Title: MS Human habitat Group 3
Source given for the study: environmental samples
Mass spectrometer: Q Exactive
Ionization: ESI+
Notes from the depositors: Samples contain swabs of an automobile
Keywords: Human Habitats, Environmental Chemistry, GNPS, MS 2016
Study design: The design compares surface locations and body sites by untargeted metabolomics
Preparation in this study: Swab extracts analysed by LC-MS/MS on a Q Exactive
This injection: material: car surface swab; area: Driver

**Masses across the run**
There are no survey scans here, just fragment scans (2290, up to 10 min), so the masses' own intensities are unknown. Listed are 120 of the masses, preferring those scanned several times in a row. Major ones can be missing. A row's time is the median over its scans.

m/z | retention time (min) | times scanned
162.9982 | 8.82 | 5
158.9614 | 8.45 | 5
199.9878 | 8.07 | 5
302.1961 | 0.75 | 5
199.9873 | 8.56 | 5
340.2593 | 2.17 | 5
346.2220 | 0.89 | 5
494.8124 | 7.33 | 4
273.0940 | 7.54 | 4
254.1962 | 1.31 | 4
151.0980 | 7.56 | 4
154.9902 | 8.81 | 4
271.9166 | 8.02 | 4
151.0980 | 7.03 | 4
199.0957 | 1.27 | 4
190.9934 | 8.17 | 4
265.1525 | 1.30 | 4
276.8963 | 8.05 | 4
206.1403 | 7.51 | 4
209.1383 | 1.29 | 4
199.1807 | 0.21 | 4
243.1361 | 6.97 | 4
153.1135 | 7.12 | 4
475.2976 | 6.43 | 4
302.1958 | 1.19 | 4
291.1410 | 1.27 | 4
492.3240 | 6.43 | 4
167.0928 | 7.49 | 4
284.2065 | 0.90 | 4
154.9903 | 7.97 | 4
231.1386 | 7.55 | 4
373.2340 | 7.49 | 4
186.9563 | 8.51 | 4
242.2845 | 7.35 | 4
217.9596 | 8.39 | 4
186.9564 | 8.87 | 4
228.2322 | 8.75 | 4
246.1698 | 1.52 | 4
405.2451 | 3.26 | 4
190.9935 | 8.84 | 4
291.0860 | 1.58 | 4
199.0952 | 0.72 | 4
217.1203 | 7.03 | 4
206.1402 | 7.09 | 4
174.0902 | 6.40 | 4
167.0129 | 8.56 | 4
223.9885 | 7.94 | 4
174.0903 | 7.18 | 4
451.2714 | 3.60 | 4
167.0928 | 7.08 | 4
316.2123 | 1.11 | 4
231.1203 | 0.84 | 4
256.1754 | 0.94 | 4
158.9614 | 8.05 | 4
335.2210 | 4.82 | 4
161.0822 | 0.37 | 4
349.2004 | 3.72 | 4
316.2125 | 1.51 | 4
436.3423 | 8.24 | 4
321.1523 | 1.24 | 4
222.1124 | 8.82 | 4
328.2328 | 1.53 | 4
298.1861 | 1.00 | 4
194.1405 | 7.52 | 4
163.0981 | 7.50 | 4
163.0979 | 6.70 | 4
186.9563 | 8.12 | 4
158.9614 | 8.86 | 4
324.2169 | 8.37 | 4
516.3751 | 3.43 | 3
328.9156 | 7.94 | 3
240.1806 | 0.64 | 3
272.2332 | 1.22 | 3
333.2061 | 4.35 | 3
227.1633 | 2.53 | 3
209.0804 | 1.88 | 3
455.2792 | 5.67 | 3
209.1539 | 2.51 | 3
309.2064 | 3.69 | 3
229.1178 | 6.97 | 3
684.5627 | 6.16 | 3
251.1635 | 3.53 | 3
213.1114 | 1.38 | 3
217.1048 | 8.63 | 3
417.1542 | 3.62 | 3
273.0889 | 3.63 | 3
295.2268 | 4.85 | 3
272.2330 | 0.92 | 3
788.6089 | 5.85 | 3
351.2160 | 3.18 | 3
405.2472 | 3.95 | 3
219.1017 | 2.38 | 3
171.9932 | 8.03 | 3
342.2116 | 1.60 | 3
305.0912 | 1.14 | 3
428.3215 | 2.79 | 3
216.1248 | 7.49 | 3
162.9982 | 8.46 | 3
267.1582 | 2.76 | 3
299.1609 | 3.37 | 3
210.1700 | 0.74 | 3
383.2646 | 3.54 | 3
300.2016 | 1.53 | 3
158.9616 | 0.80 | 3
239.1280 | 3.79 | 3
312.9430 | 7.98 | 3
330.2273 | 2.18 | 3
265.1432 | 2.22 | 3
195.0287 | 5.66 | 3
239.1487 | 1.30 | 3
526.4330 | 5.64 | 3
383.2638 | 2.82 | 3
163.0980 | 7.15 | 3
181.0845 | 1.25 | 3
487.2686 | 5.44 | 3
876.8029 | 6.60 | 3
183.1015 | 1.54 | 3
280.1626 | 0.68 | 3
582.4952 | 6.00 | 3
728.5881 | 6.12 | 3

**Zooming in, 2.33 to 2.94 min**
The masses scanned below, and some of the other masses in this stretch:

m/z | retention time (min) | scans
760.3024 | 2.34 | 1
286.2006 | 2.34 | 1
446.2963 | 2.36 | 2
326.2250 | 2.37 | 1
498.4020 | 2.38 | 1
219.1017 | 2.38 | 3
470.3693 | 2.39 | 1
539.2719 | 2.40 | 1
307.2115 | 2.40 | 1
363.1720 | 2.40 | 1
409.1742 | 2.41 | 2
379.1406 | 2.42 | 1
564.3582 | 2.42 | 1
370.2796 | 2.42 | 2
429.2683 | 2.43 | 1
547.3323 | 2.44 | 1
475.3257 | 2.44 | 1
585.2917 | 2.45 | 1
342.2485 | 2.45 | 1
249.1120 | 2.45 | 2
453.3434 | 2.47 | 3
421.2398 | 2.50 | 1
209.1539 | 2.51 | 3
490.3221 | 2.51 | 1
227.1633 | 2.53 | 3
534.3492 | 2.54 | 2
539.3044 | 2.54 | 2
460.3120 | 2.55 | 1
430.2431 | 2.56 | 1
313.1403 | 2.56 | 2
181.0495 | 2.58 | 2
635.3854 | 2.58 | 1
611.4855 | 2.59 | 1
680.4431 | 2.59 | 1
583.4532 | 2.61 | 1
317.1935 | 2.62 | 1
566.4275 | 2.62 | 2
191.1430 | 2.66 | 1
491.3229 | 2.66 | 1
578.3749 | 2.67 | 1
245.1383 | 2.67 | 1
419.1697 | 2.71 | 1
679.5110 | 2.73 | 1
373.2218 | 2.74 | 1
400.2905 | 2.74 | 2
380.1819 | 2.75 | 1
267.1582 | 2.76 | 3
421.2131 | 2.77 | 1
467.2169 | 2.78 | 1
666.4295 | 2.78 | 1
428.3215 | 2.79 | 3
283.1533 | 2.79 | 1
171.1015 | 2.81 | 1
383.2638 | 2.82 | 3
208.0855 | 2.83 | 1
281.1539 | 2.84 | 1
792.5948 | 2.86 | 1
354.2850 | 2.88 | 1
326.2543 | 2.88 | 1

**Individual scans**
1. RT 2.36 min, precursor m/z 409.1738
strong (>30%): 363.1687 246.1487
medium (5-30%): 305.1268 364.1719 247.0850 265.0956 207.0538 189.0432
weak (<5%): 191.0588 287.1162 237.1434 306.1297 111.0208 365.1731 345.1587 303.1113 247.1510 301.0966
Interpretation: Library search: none. No formula scored well. Neutral losses: CH2O2 to 363.1687.

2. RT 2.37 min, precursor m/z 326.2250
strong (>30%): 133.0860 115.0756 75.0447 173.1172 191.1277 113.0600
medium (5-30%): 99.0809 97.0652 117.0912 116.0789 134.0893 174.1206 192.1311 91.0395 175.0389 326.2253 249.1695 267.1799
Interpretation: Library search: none. No formula scored well. Small ions: 115.0756 C6H11O2+, 113.0600 C6H9O2+, 99.0809 C6H11O+, 97.0652 C6H9O+, 75.0447 C3H7O2+.

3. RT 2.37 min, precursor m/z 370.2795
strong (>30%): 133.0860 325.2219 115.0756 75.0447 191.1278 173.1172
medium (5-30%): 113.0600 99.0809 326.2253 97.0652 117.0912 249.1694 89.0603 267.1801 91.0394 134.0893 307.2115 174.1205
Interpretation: Fragment formulas: 325.2219 C15H33O7+, 115.0756 C6H11O2+. Ion C17H40NO7+, likely [M+NH4]+ of C17H36O7; structure open. Estimated probability 0.78.

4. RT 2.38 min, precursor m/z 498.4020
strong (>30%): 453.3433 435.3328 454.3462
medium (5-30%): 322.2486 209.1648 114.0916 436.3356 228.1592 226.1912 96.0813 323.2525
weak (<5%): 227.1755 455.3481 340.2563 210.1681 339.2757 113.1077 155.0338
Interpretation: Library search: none. No formula scored well. Neutral losses: C2H7N to 453.3433. Small ions: 114.0916 C6H12NO+, 96.0813 C6H10N+.

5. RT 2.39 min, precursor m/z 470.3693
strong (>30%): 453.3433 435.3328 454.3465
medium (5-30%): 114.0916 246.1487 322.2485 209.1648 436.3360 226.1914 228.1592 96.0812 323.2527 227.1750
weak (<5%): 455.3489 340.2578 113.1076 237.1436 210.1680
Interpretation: Assigned product ions: 453.3433 C24H45N4O4+, 435.3328 C24H43N4O3+. [M+NH4]+ of C24H44N4O4; best candidate, uncertain: O=C1CCCCCNC(=O)CCCCCNC(=O)CCCCCNC(=O)CCCCCN1. Estimated probability 0.60.
Structure candidates for C24H44N4O4 [M+NH4]+, most likely first:
O=C1CCCCCNC(=O)CCCCCNC(=O)CCCCCNC(=O)CCCCCN1, p=0.60
not listed, p=0.40

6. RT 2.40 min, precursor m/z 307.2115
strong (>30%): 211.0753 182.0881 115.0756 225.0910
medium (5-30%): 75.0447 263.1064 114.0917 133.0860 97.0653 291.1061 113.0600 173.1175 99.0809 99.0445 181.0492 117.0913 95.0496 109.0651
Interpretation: Assigned product ions: 173.1175 C9H17O3+, 115.0756 C6H11O2+, 113.0600 C6H9O2+, 99.0809 C6H11O+, 97.0653 C6H9O+, 75.0447 C3H7O2+. Ion formula probably C15H31O6+. Much of the strong signal is not assigned to this ion.

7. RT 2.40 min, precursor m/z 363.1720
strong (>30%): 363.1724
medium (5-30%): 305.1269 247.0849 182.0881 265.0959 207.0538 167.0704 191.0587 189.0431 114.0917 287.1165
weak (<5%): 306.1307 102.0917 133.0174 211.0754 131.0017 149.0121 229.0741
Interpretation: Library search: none. No formula scored well. Small ions: 114.0917 C6H12NO+, 102.0917 C5H12NO+.

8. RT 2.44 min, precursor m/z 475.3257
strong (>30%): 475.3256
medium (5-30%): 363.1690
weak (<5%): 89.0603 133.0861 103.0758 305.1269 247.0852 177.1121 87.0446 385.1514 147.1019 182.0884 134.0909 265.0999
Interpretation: Comes out with scan 5, and the two masses fit one molecule, C24H44N4O4, as [M+NH4]+ there and [M+Na]+ here. That would make the ion C24H44N4NaO4+.

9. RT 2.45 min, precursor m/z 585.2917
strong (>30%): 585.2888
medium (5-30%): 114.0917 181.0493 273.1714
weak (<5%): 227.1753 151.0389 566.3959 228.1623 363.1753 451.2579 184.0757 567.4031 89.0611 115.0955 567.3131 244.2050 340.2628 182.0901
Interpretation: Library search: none. No formula scored well. Small ions: 114.0917 C6H12NO+.

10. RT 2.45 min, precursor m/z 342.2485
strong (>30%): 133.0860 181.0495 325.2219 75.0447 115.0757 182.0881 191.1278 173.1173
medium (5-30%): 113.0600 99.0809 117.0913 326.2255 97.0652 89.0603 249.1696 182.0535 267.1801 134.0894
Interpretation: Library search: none. No formula scored well. Neutral losses: NH3 to 325.2219. Small ions: 117.0913 C6H13O2+, 115.0757 C6H11O2+, 113.0600 C6H9O2+, 99.0809 C6H11O+, 75.0447 C3H7O2+.

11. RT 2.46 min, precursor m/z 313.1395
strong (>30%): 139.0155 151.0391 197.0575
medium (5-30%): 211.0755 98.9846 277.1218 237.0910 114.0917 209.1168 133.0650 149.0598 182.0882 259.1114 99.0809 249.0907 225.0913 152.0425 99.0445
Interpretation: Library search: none. No formula scored well. Small ions: 114.0917 C6H12NO+, 99.0809 C6H11O+, 99.0445 C5H7O2+.

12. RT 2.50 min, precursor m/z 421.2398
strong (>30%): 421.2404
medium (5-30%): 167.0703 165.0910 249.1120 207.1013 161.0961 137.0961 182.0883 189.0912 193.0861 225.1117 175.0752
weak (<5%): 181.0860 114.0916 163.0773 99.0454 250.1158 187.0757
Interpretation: Ion C18H38NaO9+, likely [M+Na]+ of C18H38O9; structure open. Another ion of the same compound would help confirm this. Estimated probability 0.73.

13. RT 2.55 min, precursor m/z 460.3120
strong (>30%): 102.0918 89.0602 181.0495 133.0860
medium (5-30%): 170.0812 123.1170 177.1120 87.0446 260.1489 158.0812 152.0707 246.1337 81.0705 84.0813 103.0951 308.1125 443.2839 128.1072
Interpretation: Ion formula probably C20H46NO10+. This scan alone may not settle the call. Estimated probability 0.81.

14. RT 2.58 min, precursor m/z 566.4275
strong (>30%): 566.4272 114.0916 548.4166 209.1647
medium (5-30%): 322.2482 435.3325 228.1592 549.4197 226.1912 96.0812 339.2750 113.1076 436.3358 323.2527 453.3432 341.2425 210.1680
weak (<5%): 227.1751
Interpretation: Peaks explained: 548.4166 C30H54N5O4+, 114.0916 C6H12NO+. [M+H]+ of C30H55N5O5; best candidate, uncertain: O=C1CCCCCNC(=O)CCCCCNC(=O)CCCCCNC(=O)CCCCCNC(=O)CCCCCN1. Estimated probability 0.58.
Structure candidates for C30H55N5O5 [M+H]+, most likely first:
O=C1CCCCCNC(=O)CCCCCNC(=O)CCCCCNC(=O)CCCCCNC(=O)CCCCCN1, p=0.58
not listed, p=0.42

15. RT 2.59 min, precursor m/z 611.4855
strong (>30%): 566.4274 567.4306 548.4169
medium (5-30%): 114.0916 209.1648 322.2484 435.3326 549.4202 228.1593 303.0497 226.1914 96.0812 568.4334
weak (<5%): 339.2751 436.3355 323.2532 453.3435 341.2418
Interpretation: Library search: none. No formula scored well. Neutral losses: C2H7N to 566.4274. Small ions: 114.0916 C6H12NO+, 96.0812 C6H10N+.

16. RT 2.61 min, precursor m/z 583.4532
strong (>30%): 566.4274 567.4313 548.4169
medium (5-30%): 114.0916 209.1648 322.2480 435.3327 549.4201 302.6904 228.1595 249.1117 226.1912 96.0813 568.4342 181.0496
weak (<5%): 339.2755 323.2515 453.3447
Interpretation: Appears at about the same time as scan 14, and the two masses fit one molecule, C30H55N5O5, as [M+H]+ there and [M+NH4]+ here. That would make the ion C30H59N6O5+.
Structure candidates for C30H55N5O5 [M+NH4]+, most likely first:
O=C1CCCCCNC(=O)CCCCCNC(=O)CCCCCNC(=O)CCCCCNC(=O)CCCCCN1, p=0.49
not listed, p=0.51

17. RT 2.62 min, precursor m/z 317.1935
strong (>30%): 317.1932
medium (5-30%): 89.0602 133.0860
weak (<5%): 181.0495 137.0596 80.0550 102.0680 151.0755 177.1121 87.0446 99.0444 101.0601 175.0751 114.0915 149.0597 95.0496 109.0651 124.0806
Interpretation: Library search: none. No formula scored well. Small ions: 114.0915 C6H12NO+, 101.0601 C5H9O2+, 99.0444 C5H7O2+, 89.0602 C4H9O2+, 87.0446 C4H7O2+.

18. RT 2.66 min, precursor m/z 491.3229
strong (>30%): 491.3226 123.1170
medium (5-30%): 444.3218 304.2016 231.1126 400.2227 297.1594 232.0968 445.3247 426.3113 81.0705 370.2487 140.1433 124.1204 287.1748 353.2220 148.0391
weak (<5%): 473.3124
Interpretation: Fragment formulas: 304.2016 C17H26N3O2+, 123.1170 C9H15+. Ion formula probably C26H43N4O5+. Estimated probability 0.63.

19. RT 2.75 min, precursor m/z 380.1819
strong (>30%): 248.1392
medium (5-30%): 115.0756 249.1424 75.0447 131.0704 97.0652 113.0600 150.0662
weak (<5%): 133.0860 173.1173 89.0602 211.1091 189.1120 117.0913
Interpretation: Assigned ions: 248.1392 C13H18N3O2+, 131.0704 C6H11O3+, 115.0756 C6H11O2+, 113.0600 C6H9O2+, 97.0652 C6H9O+, 75.0447 C3H7O2+. [M+H]+ of C18H25N3O6; a weak lead is CCCCCC(=O)Cc1cnc2ccn(C3OC(CO)C(O)C3O)c(=O)n12 or something close to it. Estimated probability 0.51.
Structure candidates for C18H25N3O6 [M+H]+, most likely first:
CCCCCC(=O)Cc1cnc2ccn(C3OC(CO)C(O)C3O)c(=O)n12, p=0.41
not listed, p=0.59

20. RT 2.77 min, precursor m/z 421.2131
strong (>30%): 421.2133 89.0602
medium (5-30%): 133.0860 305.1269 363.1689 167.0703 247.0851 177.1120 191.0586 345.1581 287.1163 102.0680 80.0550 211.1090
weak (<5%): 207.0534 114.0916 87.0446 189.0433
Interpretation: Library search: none. Tentative formulas, best first: C22H30FN2O5+ 0.83. The first would be C22H29FN2O5 as [M+H]+. Assuming C22H30FN2O5+: assigned product ions: 211.1090 C7H16FN2O4+, 167.0703 C9H11O3+, 114.0916 C6H12NO+, 87.0446 C4H7O2+.

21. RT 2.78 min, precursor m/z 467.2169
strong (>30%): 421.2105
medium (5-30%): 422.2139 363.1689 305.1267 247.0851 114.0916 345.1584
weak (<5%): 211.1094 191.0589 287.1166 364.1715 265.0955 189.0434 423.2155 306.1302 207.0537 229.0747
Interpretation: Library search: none. No formula scored well. Neutral losses: CH2O2 to 421.2105. Small ions: 114.0916 C6H12NO+.

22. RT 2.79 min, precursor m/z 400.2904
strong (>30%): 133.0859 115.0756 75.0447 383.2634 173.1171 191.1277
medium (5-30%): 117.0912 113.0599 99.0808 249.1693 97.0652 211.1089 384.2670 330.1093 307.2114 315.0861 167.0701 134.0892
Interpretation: Ion formula probably C18H42NO8+. Another ion of the same compound would help confirm this. Estimated probability 0.80.

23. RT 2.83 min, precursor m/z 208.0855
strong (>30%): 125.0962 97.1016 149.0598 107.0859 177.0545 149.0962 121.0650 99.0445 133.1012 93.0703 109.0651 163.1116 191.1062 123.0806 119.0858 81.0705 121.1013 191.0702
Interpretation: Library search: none. No formula scored well. Small ions: 99.0445 C5H7O2+.

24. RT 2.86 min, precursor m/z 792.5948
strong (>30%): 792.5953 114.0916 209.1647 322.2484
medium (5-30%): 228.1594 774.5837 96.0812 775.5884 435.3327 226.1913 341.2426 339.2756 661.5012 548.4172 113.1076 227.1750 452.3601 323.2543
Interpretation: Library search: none. No formula scored well. Neutral losses: H2O to 774.5837. Small ions: 114.0916 C6H12NO+, 113.1076 C6H13N2+, 96.0812 C6H10N+.

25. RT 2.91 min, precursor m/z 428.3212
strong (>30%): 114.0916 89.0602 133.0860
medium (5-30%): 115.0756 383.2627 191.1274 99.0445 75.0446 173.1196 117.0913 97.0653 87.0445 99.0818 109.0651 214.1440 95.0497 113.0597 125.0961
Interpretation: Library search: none. No formula scored well. Neutral losses: C2H7N to 383.2627. Small ions: 115.0756 C6H11O2+, 114.0916 C6H12NO+, 99.0445 C5H7O2+, 89.0602 C4H9O2+, 75.0446 C3H7O2+.

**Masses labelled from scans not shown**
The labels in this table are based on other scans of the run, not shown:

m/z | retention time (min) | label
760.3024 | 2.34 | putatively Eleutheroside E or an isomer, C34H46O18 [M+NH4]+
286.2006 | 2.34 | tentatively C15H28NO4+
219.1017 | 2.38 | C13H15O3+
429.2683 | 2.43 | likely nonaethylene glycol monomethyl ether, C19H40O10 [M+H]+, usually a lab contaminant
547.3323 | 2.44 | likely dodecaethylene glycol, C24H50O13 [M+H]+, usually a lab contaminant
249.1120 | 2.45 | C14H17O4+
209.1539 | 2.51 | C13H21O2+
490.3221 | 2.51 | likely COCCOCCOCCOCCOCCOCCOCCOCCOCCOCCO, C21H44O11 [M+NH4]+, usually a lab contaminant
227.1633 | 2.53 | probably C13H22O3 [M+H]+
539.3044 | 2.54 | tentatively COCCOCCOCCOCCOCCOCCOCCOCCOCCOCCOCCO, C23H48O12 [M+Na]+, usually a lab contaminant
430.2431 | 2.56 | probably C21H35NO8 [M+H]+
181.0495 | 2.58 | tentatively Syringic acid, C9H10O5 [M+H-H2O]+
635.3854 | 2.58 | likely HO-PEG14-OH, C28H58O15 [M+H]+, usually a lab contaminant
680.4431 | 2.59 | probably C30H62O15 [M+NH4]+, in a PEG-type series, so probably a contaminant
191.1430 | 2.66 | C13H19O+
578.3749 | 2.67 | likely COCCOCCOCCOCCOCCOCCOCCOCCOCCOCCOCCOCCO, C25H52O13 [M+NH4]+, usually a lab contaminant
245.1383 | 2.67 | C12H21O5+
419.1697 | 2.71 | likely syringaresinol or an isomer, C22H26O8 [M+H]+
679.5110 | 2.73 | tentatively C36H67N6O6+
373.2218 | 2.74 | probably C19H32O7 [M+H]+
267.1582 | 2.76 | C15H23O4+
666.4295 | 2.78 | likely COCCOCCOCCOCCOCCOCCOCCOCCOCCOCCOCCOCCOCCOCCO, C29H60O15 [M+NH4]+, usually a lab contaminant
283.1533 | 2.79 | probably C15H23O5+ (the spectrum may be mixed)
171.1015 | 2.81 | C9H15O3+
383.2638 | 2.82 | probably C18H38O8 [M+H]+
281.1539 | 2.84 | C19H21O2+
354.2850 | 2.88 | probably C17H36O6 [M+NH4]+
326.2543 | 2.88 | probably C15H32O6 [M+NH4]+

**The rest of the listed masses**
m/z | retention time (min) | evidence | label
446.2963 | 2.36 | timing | probably [M+NH4]+ of the molecule that gives 429.2683 (likely nonaethylene glycol monomethyl ether), usually a lab contaminant
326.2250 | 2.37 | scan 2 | not assigned
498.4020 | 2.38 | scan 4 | not assigned
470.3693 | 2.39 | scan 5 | tentatively O=C1CCCCCNC(=O)CCCCCNC(=O)CCCCCNC(=O)CCCCCN1, C24H44N4O4 [M+NH4]+, usually a lab contaminant
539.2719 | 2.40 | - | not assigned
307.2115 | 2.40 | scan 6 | tentatively C15H31O6+ (the spectrum may be mixed)
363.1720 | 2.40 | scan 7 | not assigned
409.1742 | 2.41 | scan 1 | not assigned
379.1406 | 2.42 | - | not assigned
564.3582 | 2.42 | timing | probably [M+NH4]+ of the molecule that gives 547.3323 (likely dodecaethylene glycol), usually a lab contaminant
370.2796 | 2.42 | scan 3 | probably C17H36O7 [M+NH4]+
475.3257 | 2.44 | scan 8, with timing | probably [M+Na]+ of the molecule that gives 470.3693 (tentatively O=C1CCCCCNC(=O)CCCCCNC(=O)CCCCCNC(=O)CCCCCN1), usually a lab contaminant
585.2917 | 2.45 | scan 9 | not assigned
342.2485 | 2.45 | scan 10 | not assigned
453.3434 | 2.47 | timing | probably [M+H]+ of the molecule that gives 470.3693 (tentatively O=C1CCCCCNC(=O)CCCCCNC(=O)CCCCCNC(=O)CCCCCN1), usually a lab contaminant
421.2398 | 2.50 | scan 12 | probably C18H38O9 [M+Na]+
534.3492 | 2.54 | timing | probably [M+NH4]+ of the molecule that gives 539.3044 (tentatively COCCOCCOCCOCCOCCOCCOCCOCCOCCOCCOCCO), usually a lab contaminant
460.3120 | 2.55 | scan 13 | tentatively C20H46NO10+, in a PEG-type series, so probably a contaminant
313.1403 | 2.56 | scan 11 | not assigned
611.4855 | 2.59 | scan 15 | not assigned
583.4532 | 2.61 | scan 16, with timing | probably [M+NH4]+ of the molecule that gives 566.4275 (C30H55N5O5), usually a lab contaminant
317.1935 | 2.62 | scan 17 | not assigned
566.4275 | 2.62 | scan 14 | tentatively O=C1CCCCCNC(=O)CCCCCNC(=O)CCCCCNC(=O)CCCCCNC(=O)CCCCCN1, C30H55N5O5 [M+H]+, usually a lab contaminant
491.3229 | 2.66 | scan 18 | tentatively C26H43N4O5+
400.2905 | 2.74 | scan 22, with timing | probably [M+NH4]+ of the molecule that gives 383.2638 (C18H38O8)
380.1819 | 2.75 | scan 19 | tentatively CCCCCC(=O)Cc1cnc2ccn(C3OC(CO)C(O)C3O)c(=O)n12 or an isomer, C18H25N3O6 [M+H]+
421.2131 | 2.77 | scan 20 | not assigned
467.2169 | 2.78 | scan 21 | not assigned
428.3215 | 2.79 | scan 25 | not assigned
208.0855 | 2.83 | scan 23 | not assigned
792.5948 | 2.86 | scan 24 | not assigned

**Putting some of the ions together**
- At 2.39 min, 3 masses probably come from one molecule, tentatively O=C1CCCCCNC(=O)CCCCCNC(=O)CCCCCNC(=O)CCCCCN1 (C24H44N4O4), usually a lab contaminant: 470.3693 [M+NH4]+, 453.3434 [M+H]+ and 475.3257 [M+Na]+.
- At 2.43 min, 2 masses probably come from one molecule, likely nonaethylene glycol monomethyl ether (C19H40O10), usually a lab contaminant: 429.2683 [M+H]+ and 446.2963 [M+NH4]+.
- At 2.44 min, 2 masses probably come from one molecule, likely dodecaethylene glycol (C24H50O13), usually a lab contaminant: 547.3323 [M+H]+ and 564.3582 [M+NH4]+.
- At 2.54 min, 2 masses probably come from one molecule, tentatively COCCOCCOCCOCCOCCOCCOCCOCCOCCOCCOCCO (C23H48O12), usually a lab contaminant: 539.3044 [M+Na]+ and 534.3492 [M+NH4]+.
- At 2.62 min, 2 masses probably come from one molecule, tentatively O=C1CCCCCNC(=O)CCCCCNC(=O)CCCCCNC(=O)CCCCCNC(=O)CCCCCN1 (C30H55N5O5), usually a lab contaminant: 566.4275 [M+H]+ and 583.4532 [M+NH4]+.
- At 2.82 min, 2 masses probably come from one molecule, C18H38O8: 383.2638 [M+H]+ and 400.2905 [M+NH4]+.